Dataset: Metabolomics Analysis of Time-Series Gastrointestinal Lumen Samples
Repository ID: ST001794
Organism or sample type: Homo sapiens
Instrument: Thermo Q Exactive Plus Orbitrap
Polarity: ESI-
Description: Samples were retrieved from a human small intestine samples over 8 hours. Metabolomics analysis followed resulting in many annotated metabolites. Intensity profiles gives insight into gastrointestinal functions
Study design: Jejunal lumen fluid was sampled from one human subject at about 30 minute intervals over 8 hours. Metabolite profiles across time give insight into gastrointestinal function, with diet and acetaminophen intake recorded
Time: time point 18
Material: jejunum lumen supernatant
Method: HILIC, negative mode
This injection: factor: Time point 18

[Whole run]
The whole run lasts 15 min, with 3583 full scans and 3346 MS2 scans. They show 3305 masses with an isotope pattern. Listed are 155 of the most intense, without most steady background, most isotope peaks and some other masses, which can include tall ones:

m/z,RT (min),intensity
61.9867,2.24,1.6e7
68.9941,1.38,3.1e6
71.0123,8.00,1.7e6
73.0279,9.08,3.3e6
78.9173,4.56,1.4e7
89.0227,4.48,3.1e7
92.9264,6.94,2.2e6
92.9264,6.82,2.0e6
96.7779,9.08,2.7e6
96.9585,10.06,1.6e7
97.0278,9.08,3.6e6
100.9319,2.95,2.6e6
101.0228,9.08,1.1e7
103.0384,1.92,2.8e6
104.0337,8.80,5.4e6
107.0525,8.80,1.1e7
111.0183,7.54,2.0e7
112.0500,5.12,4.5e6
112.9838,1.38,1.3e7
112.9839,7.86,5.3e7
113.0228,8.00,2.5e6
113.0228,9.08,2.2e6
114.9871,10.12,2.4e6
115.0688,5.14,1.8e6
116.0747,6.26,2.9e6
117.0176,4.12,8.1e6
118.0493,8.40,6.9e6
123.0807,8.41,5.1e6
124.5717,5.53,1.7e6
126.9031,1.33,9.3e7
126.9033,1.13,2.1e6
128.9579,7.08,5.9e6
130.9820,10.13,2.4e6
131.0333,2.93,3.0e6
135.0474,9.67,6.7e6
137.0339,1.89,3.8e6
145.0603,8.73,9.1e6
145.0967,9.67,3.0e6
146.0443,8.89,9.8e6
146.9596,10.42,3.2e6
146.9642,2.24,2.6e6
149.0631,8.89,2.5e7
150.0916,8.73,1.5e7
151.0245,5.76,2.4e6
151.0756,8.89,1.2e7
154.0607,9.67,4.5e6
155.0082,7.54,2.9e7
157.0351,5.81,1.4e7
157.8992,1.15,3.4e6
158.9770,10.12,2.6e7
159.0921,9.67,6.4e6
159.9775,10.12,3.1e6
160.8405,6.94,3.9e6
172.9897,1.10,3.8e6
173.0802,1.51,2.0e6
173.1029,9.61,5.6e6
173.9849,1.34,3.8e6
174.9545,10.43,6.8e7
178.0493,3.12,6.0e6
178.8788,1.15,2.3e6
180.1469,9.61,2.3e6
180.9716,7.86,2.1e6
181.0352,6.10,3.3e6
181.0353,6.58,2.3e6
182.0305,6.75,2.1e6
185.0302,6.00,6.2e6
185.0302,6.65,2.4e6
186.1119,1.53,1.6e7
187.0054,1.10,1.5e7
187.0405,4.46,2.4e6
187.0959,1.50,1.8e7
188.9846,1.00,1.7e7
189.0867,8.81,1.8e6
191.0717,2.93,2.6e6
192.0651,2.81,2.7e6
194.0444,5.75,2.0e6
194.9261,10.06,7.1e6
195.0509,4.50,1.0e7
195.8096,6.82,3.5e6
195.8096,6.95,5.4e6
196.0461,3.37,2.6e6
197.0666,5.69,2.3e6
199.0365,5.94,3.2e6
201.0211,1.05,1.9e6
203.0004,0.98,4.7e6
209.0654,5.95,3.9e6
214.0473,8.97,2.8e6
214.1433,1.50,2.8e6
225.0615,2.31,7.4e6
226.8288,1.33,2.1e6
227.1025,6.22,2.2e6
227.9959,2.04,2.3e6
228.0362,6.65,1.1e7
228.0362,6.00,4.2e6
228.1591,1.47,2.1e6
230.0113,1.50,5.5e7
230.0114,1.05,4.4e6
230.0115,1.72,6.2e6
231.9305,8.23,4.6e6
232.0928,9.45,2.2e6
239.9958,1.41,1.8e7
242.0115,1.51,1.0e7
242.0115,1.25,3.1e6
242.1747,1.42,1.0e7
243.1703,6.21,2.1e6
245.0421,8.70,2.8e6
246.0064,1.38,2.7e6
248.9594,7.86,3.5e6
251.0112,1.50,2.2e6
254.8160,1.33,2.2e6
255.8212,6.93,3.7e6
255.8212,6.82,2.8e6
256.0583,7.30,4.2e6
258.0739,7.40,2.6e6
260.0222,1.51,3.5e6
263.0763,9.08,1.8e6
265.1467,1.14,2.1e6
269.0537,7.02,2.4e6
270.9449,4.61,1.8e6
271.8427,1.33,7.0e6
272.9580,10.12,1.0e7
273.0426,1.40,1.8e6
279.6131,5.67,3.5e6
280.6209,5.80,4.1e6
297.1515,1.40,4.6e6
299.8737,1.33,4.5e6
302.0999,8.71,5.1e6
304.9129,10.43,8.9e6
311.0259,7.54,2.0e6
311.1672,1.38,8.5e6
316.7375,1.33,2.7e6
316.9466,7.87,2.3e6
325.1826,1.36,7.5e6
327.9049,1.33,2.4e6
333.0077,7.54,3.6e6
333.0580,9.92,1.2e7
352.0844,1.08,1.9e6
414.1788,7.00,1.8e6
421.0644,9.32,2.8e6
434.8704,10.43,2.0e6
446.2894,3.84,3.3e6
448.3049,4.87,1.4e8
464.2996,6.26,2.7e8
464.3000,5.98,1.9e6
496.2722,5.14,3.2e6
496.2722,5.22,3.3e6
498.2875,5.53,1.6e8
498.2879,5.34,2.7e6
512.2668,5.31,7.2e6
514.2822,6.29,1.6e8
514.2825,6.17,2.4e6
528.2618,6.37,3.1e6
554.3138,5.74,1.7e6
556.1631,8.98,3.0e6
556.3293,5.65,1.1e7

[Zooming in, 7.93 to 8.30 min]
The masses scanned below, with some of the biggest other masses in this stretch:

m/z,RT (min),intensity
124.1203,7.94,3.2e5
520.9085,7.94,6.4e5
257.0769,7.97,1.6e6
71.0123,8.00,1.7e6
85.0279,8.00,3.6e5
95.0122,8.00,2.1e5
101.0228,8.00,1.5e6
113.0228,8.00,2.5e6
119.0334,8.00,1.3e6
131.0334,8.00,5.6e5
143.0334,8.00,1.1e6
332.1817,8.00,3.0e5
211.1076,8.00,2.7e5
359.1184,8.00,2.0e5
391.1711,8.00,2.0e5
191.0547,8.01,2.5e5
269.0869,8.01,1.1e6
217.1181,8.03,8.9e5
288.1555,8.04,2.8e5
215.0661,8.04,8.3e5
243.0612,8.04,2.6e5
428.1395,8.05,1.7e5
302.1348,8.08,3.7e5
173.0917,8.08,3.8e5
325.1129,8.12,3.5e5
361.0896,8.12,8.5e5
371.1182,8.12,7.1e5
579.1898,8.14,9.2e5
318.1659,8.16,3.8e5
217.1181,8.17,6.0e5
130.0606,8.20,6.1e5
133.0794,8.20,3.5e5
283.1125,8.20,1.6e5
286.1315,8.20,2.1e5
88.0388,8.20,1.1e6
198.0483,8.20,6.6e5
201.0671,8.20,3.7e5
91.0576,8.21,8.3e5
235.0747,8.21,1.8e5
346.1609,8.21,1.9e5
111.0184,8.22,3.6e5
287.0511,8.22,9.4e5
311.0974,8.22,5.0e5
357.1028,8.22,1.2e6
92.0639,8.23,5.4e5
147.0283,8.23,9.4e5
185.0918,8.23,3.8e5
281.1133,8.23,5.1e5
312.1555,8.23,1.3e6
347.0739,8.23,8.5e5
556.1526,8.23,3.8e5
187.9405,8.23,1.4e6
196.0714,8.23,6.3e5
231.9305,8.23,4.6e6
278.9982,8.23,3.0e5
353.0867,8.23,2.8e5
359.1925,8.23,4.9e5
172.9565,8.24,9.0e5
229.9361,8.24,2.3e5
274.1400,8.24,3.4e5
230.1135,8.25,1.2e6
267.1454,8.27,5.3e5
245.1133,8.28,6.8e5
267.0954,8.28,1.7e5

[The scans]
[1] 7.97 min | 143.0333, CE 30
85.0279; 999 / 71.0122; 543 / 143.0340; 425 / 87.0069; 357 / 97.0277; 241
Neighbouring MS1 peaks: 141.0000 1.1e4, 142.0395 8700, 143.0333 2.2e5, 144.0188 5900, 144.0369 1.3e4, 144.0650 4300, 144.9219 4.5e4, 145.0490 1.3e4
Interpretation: The ion is C6H7O4-.
Annotated peaks: 143.0340 C6H7O4- precursor; 97.0277 C5H5O2- (loss of CH2O2); 87.0069 C3H3O3- (loss of C3H4O); 85.0279 C4H5O2- (loss of C2H2O2); 71.0122 C3H3O2- (loss of C3H4O2)

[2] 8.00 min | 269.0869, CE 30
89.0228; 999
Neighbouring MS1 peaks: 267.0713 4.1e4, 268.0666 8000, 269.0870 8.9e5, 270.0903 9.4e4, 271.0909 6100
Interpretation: The ion is C9H17O9-.
Annotated peaks: 89.0228 C3H5O3-

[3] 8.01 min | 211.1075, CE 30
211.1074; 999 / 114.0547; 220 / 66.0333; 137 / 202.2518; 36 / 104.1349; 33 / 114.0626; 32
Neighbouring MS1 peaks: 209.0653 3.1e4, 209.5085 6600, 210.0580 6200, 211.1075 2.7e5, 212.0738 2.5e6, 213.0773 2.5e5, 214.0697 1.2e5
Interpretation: C10H15N2O3-; most likely C10H16N2O3 as [M-H]-. No structure assigned.
Annotated peaks: 211.1074 C10H15N2O3- precursor; 114.0547 C5H8NO2- (loss of C5H7NO); 66.0333 C4H4N-
Structure candidates for C10H16N2O3 [M-H]-, most likely first: Pro-Pro, O=C(O)C1CCCN1C(=O)C1CCCN1 44%; 2-(cyclobutylcarbamoylamino)-2-cyclopropylacetic acid, O=C(NC1CCC1)NC(C(=O)O)C1CC1 5%; CCC(CO)(CO)NC(=O)C1(C#N)CC1 3%; something else 48%

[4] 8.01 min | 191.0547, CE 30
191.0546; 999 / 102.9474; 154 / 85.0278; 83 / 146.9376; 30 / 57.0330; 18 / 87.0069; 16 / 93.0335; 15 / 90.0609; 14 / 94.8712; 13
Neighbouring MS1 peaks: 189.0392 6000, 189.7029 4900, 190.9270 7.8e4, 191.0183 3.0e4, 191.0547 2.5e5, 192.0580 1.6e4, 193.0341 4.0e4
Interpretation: The ion is C7H11O6-.

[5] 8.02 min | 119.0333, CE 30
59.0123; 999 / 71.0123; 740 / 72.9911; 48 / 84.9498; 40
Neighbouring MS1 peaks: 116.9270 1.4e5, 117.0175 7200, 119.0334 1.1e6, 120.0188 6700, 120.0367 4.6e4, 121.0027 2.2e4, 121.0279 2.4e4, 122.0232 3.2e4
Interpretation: The ion is C4H7O4-.
Annotated peaks: 71.0123 C3H3O2- (loss of CH4O2); 59.0123 C2H3O2- (loss of C2H4O2)

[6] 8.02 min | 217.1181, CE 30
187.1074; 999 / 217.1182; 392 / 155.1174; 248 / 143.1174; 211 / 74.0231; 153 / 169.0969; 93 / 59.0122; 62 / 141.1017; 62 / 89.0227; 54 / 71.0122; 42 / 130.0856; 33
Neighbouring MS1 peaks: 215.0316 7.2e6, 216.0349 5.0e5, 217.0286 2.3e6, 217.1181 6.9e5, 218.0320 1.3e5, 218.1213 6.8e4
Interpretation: C9H17N2O4-; most likely C9H18N2O4 as [M-H]-. No structure assigned. Likely class: Carboxylic acids and derivatives.
Annotated peaks: 217.1182 C9H17N2O4- precursor; 187.1074 C8H15N2O3- (loss of CH2O); 169.0969 C8H13N2O2- (loss of CH4O2); 155.1174 C8H15N2O- (loss of CH2O3); 143.1174 C7H15N2O- (loss of C2H2O3); 141.1017 C7H13N2O- (loss of C2H4O3); 89.0227 C3H5O3-; 74.0231 C2H4NO2-; 71.0122 C3H3O2-; 59.0122 C2H3O2-
Structure candidates for C9H18N2O4 [M-H]-, most likely first: Leu-Ser, CC(C)CC(N)C(=O)NC(CO)C(=O)O 16%; isoleucylserine, CCC(C)C(N)C(=O)NC(CO)C(=O)O 11%; something else 73%

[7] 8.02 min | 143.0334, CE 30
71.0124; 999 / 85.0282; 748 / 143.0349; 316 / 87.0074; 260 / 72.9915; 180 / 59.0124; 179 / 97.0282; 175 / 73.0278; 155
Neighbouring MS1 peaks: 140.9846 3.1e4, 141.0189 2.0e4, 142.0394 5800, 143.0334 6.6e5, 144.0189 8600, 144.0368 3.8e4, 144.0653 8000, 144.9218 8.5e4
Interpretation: The ion is C6H7O4-.
Annotated peaks: 143.0349 C6H7O4- precursor; 97.0282 C5H5O2- (loss of CH2O2); 87.0074 C3H3O3- (loss of C3H4O); 85.0282 C4H5O2- (loss of C2H2O2); 73.0278 C3H5O2- (loss of C3H2O2); 72.9915 C2HO3- (loss of C4H6O); 71.0124 C3H3O2- (loss of C3H4O2); 59.0124 C2H3O2- (loss of C4H4O2)

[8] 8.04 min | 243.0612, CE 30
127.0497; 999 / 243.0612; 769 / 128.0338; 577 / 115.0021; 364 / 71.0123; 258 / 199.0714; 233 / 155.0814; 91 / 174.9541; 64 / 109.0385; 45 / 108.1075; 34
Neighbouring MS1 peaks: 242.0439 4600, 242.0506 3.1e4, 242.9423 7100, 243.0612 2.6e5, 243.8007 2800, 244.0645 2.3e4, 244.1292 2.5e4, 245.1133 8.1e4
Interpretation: The ion is C9H11N2O6-.
Annotated peaks: 243.0612 C9H11N2O6- precursor; 199.0714 C8H11N2O4- (loss of CO2); 155.0814 C7H11N2O2- (loss of C2O4); 128.0338 C5H6NO3-; 127.0497 C5H7N2O2-; 115.0021 C4H3O4-; 109.0385 C5H5N2O-; 71.0123 C3H3O2-

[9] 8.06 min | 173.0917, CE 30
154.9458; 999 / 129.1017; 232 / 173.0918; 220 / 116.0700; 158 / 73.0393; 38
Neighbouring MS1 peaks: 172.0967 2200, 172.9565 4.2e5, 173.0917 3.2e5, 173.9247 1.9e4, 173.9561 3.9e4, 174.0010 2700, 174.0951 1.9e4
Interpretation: Best ion formula, uncertain: C7H13N2O3-. Some main peaks are unassigned, so the spectrum may be mixed. The spectrum may be mixed.

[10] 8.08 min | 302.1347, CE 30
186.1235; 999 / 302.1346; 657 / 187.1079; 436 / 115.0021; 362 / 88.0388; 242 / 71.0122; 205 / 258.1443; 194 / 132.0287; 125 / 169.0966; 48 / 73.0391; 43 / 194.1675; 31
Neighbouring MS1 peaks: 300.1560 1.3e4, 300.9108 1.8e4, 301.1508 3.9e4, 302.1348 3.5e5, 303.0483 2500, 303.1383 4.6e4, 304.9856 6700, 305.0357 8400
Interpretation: The ion is C12H20N3O6-.
Annotated peaks: 302.1346 C12H20N3O6- precursor; 258.1443 C11H20N3O4- (loss of CO2); 187.1079 C8H15N2O3-; 186.1235 C8H16N3O2-; 169.0966 C8H13N2O2-; 132.0287 C4H6NO4-; 115.0021 C4H3O4-; 88.0388 C3H6NO2-; 73.0391 C2H5N2O-; 71.0122 C3H3O2-

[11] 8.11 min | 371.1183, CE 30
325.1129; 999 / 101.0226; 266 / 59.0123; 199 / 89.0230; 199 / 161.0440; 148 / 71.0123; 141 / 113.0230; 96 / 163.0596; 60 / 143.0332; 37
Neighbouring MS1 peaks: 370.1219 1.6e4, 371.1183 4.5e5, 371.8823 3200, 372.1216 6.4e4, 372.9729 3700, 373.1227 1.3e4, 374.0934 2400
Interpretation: The ion is C13H23O12-.

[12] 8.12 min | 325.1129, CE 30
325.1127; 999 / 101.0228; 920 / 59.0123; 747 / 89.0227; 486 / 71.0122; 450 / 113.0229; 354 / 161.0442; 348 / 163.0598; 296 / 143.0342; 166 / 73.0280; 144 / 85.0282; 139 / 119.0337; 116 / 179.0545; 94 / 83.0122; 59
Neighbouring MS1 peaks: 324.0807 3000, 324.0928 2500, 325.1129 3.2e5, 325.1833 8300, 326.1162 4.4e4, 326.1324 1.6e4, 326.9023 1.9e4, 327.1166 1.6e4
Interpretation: Comes out with scan 11, and the two masses fit one molecule, C12H22O10, as [M+HCOO]- there and [M-H]- here. That would make the ion C12H21O10-.
Annotated peaks: 325.1127 C12H21O10- precursor; 179.0545 C6H11O6-; 163.0598 C6H11O5-; 161.0442 C6H9O5-; 143.0342 C6H7O4-; 119.0337 C4H7O4-; 113.0229 C5H5O3-; 101.0228 C4H5O3-; 89.0227 C3H5O3-; 85.0282 C4H5O2-; 83.0122 C4H3O2-; 73.0280 C3H5O2-; 71.0122 C3H3O2-; 59.0123 C2H3O2-

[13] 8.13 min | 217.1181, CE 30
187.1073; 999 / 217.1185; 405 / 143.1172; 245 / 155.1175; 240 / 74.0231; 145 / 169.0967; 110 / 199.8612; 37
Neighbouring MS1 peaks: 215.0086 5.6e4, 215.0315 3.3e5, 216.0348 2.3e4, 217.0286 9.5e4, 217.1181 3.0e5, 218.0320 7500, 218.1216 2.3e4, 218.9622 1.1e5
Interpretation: C9H17N2O4-; most likely C9H18N2O4 as [M-H]-. No structure assigned. Likely class: Carboxylic acids and derivatives.
Annotated peaks: 217.1185 C9H17N2O4- precursor; 187.1073 C8H15N2O3- (loss of CH2O); 169.0967 C8H13N2O2- (loss of CH4O2); 155.1175 C8H15N2O- (loss of CH2O3); 143.1172 C7H15N2O- (loss of C2H2O3); 74.0231 C2H4NO2-
Structure candidates for C9H18N2O4 [M-H]-, most likely first: Leu-Ser, CC(C)CC(N)C(=O)NC(CO)C(=O)O 16%; isoleucylserine, CCC(C)C(N)C(=O)NC(CO)C(=O)O 11%; something else 73%

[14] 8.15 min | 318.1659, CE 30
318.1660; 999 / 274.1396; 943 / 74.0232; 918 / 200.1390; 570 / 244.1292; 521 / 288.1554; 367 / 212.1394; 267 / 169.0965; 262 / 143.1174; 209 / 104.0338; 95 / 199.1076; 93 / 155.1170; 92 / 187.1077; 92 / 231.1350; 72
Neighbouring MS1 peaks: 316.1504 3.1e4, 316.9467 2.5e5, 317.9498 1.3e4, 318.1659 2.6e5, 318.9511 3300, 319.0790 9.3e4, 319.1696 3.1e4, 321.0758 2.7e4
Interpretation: The ion is C13H24N3O6-. Likely class: Polypeptides.
Annotated peaks: 318.1660 C13H24N3O6- precursor; 288.1554 C12H22N3O5- (loss of CH2O); 200.1390 C9H18N3O2-; 199.1076 C9H15N2O3-; 187.1077 C8H15N2O3-; 169.0965 C8H13N2O2-; 155.1170 C8H15N2O-; 143.1174 C7H15N2O-; 104.0338 C3H6NO3-; 74.0232 C2H4NO2-

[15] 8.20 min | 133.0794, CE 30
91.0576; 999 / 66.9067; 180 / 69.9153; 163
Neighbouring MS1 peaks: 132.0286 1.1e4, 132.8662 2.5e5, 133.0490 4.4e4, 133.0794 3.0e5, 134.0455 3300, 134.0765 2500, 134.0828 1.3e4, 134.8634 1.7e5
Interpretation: Best ion formula, uncertain: C5H13N2S-. The spectrum may be mixed.
Annotated peaks: 91.0576 C4H11S- (loss of CH2N2)
Structure candidates for C5H14N2S [M-H]-, most likely first: NCCCNCCS 27%; something else 73%

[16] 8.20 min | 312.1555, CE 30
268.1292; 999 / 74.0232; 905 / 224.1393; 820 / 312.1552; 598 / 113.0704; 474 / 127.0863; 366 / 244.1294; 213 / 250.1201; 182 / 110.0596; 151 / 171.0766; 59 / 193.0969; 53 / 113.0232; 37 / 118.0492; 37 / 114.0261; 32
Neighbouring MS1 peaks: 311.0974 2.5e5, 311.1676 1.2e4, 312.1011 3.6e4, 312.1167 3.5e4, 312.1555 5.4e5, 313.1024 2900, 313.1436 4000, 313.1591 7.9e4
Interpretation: The ion is C14H22N3O5-.
Annotated peaks: 312.1552 C14H22N3O5- precursor; 193.0969 C10H13N2O2-; 171.0766 C7H11N2O3-; 127.0863 C6H11N2O-; 113.0704 C5H9N2O-; 110.0596 C6H8NO-; 74.0232 C2H4NO2-

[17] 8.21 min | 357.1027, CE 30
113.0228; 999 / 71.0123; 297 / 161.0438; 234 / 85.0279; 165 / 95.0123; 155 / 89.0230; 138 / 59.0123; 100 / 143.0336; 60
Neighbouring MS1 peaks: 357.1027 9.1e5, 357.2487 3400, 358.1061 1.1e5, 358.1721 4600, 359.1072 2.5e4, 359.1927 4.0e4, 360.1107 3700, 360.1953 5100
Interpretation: The ion is C12H21O12-.
Annotated peaks: 161.0438 C6H9O5-; 143.0336 C6H7O4-; 113.0228 C5H5O3-; 95.0123 C5H3O2-; 89.0230 C3H5O3-; 85.0279 C4H5O2-; 71.0123 C3H3O2-; 59.0123 C2H3O2-

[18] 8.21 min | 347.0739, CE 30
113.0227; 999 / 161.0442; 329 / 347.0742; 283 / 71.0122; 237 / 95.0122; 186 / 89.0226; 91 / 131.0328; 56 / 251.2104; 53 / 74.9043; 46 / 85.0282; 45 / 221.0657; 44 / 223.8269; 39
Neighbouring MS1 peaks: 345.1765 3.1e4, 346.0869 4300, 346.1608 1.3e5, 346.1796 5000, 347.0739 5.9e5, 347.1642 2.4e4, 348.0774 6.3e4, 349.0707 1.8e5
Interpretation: Elutes with scan 17, and together they fit one molecule, C11H20O10, as [M+HCOO]- there and [M+Cl]- here. Without that clue: Ranked ion formulas (unconfirmed): C10H20O11P-, score 0.50; C11H20ClO10-, score 0.25. Top candidate: [M-H]- of C10H21O11P. If C10H20O11P-: peaks explained: 221.0657 C8H13O7-, 161.0442 C6H9O5-, 131.0328 C5H7O4-, 113.0227 C5H5O3-, 95.0122 C5H3O2-, 89.0226 C3H5O3-, 85.0282 C4H5O2-, 71.0122 C3H3O2-.

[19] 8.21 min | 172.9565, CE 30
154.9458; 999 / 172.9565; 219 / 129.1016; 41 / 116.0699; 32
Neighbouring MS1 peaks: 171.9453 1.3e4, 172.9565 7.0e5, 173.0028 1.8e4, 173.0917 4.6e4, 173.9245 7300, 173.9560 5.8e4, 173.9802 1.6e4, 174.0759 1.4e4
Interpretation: Likely inorganic or metal-containing ion. A better scan would help confirm this.

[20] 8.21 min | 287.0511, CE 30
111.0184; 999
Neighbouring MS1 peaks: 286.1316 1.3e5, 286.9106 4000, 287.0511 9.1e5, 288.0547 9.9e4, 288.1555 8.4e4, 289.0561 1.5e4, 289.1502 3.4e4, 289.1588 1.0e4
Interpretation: Best ion formula, uncertain: C10H11N2O8-. A better scan would help confirm this.
Annotated peaks: 111.0184 C4H3N2O2-

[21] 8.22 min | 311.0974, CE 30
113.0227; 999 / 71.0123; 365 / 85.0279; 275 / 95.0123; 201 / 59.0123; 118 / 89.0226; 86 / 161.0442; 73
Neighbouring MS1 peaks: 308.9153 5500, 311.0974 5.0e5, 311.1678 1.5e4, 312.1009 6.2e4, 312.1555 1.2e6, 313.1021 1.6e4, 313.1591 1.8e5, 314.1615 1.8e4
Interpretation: Elutes with scan 17, and together they fit one molecule, C11H20O10, as [M+HCOO]- there and [M-H]- here. That would make the ion C11H19O10-.
Annotated peaks: 161.0442 C6H9O5-; 113.0227 C5H5O3-; 95.0123 C5H3O2-; 89.0226 C3H5O3-; 85.0279 C4H5O2-; 71.0123 C3H3O2-; 59.0123 C2H3O2-
Structure candidates for C11H20O10 [M-H]-, most likely first: Arabino-galactose, OCC1OC(O)C(O)C(OC2OCC(O)C(O)C2O)C1O 14%; beta-Gal-(1->3)-Ara, OCC1OC(OC2C(O)COC(O)C2O)C(O)C(O)C1O 4%; OCC(O)C1OC(OC2C(O)OCC(O)C2O)C(O)C1O 3%; something else 79%

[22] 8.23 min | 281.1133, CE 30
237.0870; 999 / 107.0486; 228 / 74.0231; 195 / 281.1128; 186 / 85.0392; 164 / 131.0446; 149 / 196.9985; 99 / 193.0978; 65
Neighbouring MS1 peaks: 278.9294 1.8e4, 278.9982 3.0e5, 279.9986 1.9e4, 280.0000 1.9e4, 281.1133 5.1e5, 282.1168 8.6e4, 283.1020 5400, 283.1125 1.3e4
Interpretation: [M-H]- of C13H18N2O5; probably tyrosylthreonine, CC(O)C(NC(=O)C(N)Cc1ccc(O)cc1)C(=O)O or a near isomer. Likely class: Carboxylic acids and derivatives.
Annotated peaks: 281.1128 C13H17N2O5- precursor; 237.0870 C11H13N2O4- (loss of C2H4O); 131.0446 C4H7N2O3-; 107.0486 C7H7O-; 85.0392 C3H5N2O-; 74.0231 C2H4NO2-

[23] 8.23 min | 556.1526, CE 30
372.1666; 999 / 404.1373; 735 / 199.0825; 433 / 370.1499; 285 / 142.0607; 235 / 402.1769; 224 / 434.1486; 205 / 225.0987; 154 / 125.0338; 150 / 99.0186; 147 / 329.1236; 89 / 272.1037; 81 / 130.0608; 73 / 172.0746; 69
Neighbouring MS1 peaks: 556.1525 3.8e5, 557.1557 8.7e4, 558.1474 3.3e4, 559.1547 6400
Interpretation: Low-mass fragments fit 125.0338 C5H5N2O2-, 99.0186 C3H3N2O2-. Ranked ion formulas (unconfirmed): C19H31N3O14P-, score 0.19.

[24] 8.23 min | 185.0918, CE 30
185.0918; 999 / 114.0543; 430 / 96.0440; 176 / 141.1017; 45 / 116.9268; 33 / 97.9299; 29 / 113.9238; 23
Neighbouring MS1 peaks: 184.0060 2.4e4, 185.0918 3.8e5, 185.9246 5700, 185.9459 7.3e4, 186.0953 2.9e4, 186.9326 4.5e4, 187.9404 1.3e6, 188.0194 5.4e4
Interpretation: [M-H]- of C8H14N2O3; probably Alanyl-proline, CC(N)C(=O)N1CCCC1C(=O)O or a near isomer. Likely class: Carboxylic acids and derivatives.
Annotated peaks: 185.0918 C8H13N2O3- precursor; 141.1017 C7H13N2O- (loss of CO2); 114.0543 C5H8NO2- (loss of C3H5NO); 96.0440 C5H6NO- (loss of C3H7NO2)

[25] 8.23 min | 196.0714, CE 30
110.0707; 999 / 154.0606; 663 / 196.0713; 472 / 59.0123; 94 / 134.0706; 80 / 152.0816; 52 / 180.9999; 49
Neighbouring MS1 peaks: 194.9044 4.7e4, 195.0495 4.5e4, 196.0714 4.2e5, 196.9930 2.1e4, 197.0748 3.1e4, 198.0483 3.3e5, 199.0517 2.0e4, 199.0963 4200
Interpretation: Level 2: N-Acetylhistidine | C8H11N3O3 | [M-H]- | OC(C)=NC(Cc1cnc[nH]1)C(=O)O.
Annotated peaks: 196.0713 C8H10N3O3- precursor; 154.0606 C6H8N3O2- (loss of C2H2O); 152.0816 C7H10N3O- (loss of CO2); 134.0706 C7H8N3- (loss of CH2O3); 110.0707 C5H8N3- (loss of C3H2O3)

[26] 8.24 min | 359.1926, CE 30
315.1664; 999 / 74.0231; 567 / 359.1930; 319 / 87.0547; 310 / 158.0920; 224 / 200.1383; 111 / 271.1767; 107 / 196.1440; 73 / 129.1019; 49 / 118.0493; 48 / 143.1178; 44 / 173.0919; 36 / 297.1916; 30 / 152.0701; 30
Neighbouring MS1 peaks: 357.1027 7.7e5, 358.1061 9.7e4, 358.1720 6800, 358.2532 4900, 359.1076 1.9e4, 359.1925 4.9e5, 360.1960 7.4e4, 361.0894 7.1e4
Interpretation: C15H27N4O6-; most likely C15H28N4O6 as [M-H]-. No structure assigned.
Annotated peaks: 359.1930 C15H27N4O6- precursor; 200.1383 C9H18N3O2-; 196.1440 C10H18N3O-; 158.0920 C6H12N3O2-; 143.1178 C7H15N2O-; 129.1019 C6H13N2O-; 118.0493 C4H8NO3-; 87.0547 C3H7N2O-; 74.0231 C2H4NO2-
Structure candidates for C15H28N4O6 [M-H]-, most likely first: CC(N)C(=O)NC(C)C(=O)NC(C(=O)NC(C(=O)O)C(C)O)C(C)C (in silico) 22%; something else 78%

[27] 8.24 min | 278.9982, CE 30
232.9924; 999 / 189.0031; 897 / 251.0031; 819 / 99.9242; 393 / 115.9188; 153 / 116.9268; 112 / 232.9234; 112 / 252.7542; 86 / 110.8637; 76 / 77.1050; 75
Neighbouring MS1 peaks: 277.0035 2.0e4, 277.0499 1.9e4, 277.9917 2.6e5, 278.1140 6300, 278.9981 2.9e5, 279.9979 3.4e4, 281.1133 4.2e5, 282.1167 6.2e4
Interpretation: Probably not a sample metabolite as such: iron adduct ion, FeC8H15O5S-.

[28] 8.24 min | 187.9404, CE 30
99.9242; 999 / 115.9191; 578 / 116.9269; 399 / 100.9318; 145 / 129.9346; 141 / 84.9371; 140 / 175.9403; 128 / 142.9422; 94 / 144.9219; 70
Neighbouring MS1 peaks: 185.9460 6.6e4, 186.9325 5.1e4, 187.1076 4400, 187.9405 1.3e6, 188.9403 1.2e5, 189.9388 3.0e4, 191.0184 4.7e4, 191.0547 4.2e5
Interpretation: Likely inorganic or metal-containing ion.

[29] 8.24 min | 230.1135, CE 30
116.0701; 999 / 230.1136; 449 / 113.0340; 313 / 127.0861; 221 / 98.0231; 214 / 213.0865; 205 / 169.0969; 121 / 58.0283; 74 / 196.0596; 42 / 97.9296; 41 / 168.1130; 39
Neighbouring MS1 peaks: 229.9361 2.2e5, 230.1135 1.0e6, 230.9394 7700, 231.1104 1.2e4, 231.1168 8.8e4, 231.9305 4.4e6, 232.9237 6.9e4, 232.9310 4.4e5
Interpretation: The ion is C9H16N3O4-. Likely class: Carboxylic acids and derivatives.
Annotated peaks: 230.1136 C9H16N3O4- precursor; 213.0865 C9H13N2O4- (loss of NH3); 169.0969 C8H13N2O2- (loss of CH3NO2); 127.0861 C6H11N2O-; 116.0701 C5H10NO2-; 113.0340 C4H5N2O2-; 98.0231 C4H4NO2-; 58.0283 C2H4NO-

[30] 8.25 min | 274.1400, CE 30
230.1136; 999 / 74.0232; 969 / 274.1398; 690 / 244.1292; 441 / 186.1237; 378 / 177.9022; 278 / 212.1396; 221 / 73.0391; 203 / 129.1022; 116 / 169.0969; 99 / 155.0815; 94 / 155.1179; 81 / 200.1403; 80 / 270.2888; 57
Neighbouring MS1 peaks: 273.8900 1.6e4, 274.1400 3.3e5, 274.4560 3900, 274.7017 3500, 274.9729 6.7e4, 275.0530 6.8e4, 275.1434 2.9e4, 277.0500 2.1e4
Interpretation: C11H20N3O5-; most likely C11H21N3O5 as [M-H]-. No structure assigned.
Annotated peaks: 274.1398 C11H20N3O5- precursor; 244.1292 C10H18N3O4- (loss of CH2O); 212.1396 C10H18N3O2- (loss of CH2O3); 186.1237 C8H16N3O2- (loss of C3H4O3); 169.0969 C8H13N2O2-; 155.1179 C8H15N2O-; 155.0815 C7H11N2O2-; 129.1022 C6H13N2O-; 74.0232 C2H4NO2-; 73.0391 C2H5N2O-
Structure candidates for C11H21N3O5 [M-H]-, most likely first: Gly-Val-Thr, CC(C)C(NC(=O)CN)C(=O)NC(C(=O)O)C(C)O 50%; something else 50%

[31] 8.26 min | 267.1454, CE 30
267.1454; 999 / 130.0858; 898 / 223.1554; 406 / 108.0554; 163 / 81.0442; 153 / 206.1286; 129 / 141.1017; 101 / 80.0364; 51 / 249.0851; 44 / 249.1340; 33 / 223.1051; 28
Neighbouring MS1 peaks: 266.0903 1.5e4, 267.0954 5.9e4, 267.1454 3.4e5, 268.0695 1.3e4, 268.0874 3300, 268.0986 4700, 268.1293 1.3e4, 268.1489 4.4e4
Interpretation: C12H19N4O3-; most likely C12H20N4O3 as [M-H]-. No structure assigned. Likely class: Carboxylic acids and derivatives.
Annotated peaks: 267.1454 C12H19N4O3- precursor; 223.1554 C11H19N4O- (loss of CO2); 206.1286 C11H16N3O- (loss of CH3NO2); 141.1017 C7H13N2O-; 130.0858 C6H12NO2-; 108.0554 C5H6N3-; 81.0442 C4H5N2-
Structure candidates for C12H20N4O3 [M-H]-, most likely first: Histidinyl-Leucine, CC(C)CC(NC(=O)C(N)Cc1c[nH]cn1)C(=O)O 11%; Histidinyl-Isoleucine, CCC(C)C(NC(=O)C(N)Cc1c[nH]cn1)C(=O)O 8%; something else 81%

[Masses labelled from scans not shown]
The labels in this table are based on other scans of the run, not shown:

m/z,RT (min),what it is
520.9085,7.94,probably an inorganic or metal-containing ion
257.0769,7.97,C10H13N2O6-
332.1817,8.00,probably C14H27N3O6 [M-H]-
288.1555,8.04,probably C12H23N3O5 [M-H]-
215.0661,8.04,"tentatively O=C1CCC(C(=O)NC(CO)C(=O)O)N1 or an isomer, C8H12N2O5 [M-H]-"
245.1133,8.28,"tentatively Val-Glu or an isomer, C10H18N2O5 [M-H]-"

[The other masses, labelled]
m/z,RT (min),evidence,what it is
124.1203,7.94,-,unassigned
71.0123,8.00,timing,probably an in-source fragment of the molecule that gives 119.0334 (C4H7O4-)
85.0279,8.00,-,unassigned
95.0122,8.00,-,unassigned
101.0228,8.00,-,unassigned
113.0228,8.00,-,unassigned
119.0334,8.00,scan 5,C4H7O4-
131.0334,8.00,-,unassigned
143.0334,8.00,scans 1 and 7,C6H7O4-
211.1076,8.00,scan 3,probably C10H16N2O3 [M-H]-
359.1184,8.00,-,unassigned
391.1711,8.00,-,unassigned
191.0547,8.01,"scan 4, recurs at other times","probably C7H11O6- (perhaps background, or a peak's tail)"
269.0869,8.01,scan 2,C9H17O9-
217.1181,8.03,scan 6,probably C9H18N2O4 [M-H]-
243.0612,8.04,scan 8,C9H11N2O6-
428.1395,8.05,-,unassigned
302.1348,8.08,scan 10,C12H20N3O6-
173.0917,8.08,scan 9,tentatively C7H13N2O3- (the spectrum may be mixed)
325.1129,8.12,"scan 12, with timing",probably [M-H]- of the molecule that gives 371.1182 (C12H22O10)
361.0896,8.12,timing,probably [M+Cl]- of the molecule that gives 371.1182 (C12H22O10)
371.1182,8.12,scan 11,"probably C13H23O12-, which with 325.1129 and 361.0896 fits [M+HCOO]- of C12H22O10"
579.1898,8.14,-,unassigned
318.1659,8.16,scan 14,C13H24N3O6-
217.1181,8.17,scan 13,probably C9H18N2O4 [M-H]-
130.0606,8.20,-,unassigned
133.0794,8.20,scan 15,tentatively C5H13N2S- (the spectrum may be mixed)
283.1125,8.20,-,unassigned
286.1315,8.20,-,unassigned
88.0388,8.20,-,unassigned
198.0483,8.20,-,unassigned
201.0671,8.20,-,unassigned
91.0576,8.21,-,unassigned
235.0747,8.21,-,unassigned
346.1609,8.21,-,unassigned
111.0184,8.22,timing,probably an in-source fragment of the molecule that gives 287.0511 (tentatively C10H11N2O8-)
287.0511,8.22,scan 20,tentatively C10H11N2O8-
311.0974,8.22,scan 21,probably C11H20O10 [M-H]-
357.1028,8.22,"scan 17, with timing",probably [M+HCOO]- of the molecule that gives 311.0974 (C11H20O10)
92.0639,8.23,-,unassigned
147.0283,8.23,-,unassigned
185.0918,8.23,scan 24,"likely Alanyl-proline or an isomer, C8H14N2O3 [M-H]-"
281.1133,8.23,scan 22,"likely tyrosylthreonine or an isomer, C13H18N2O5 [M-H]-"
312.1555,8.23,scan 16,C14H22N3O5-
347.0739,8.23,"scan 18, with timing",probably [M+Cl]- of the molecule that gives 311.0974 (C11H20O10)
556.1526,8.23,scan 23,unassigned
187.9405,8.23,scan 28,probably an inorganic or metal-containing ion
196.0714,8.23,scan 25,"putatively N-Acetylhistidine, C8H11N3O3 [M-H]-"
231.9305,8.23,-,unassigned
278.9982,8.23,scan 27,probably an iron adduct ion
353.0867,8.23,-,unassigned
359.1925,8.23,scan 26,probably C15H28N4O6 [M-H]-
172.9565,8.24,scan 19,probably an inorganic or metal-containing ion
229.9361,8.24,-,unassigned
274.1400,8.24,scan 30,probably C11H21N3O5 [M-H]-
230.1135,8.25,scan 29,C9H16N3O4-
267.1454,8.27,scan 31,probably C12H20N4O3 [M-H]-
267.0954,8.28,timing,probably [M+Na-2H]- of the molecule that gives 245.1133 (tentatively Val-Glu or an isomer)

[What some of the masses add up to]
- At 8.12 min, 3 masses probably come from one molecule, C12H22O10: 371.1182 [M+HCOO]-, 325.1129 [M-H]- and 361.0896 [M+Cl]-.
- At 8.22 min, 3 masses probably come from one molecule, C11H20O10: 311.0974 [M-H]-, 357.1028 [M+HCOO]- and 347.0739 [M+Cl]-.
- At 8.28 min, 2 masses probably come from one molecule, tentatively Val-Glu or an isomer (C10H18N2O5): 245.1133 [M-H]- and 267.0954 [M+Na-2H]-.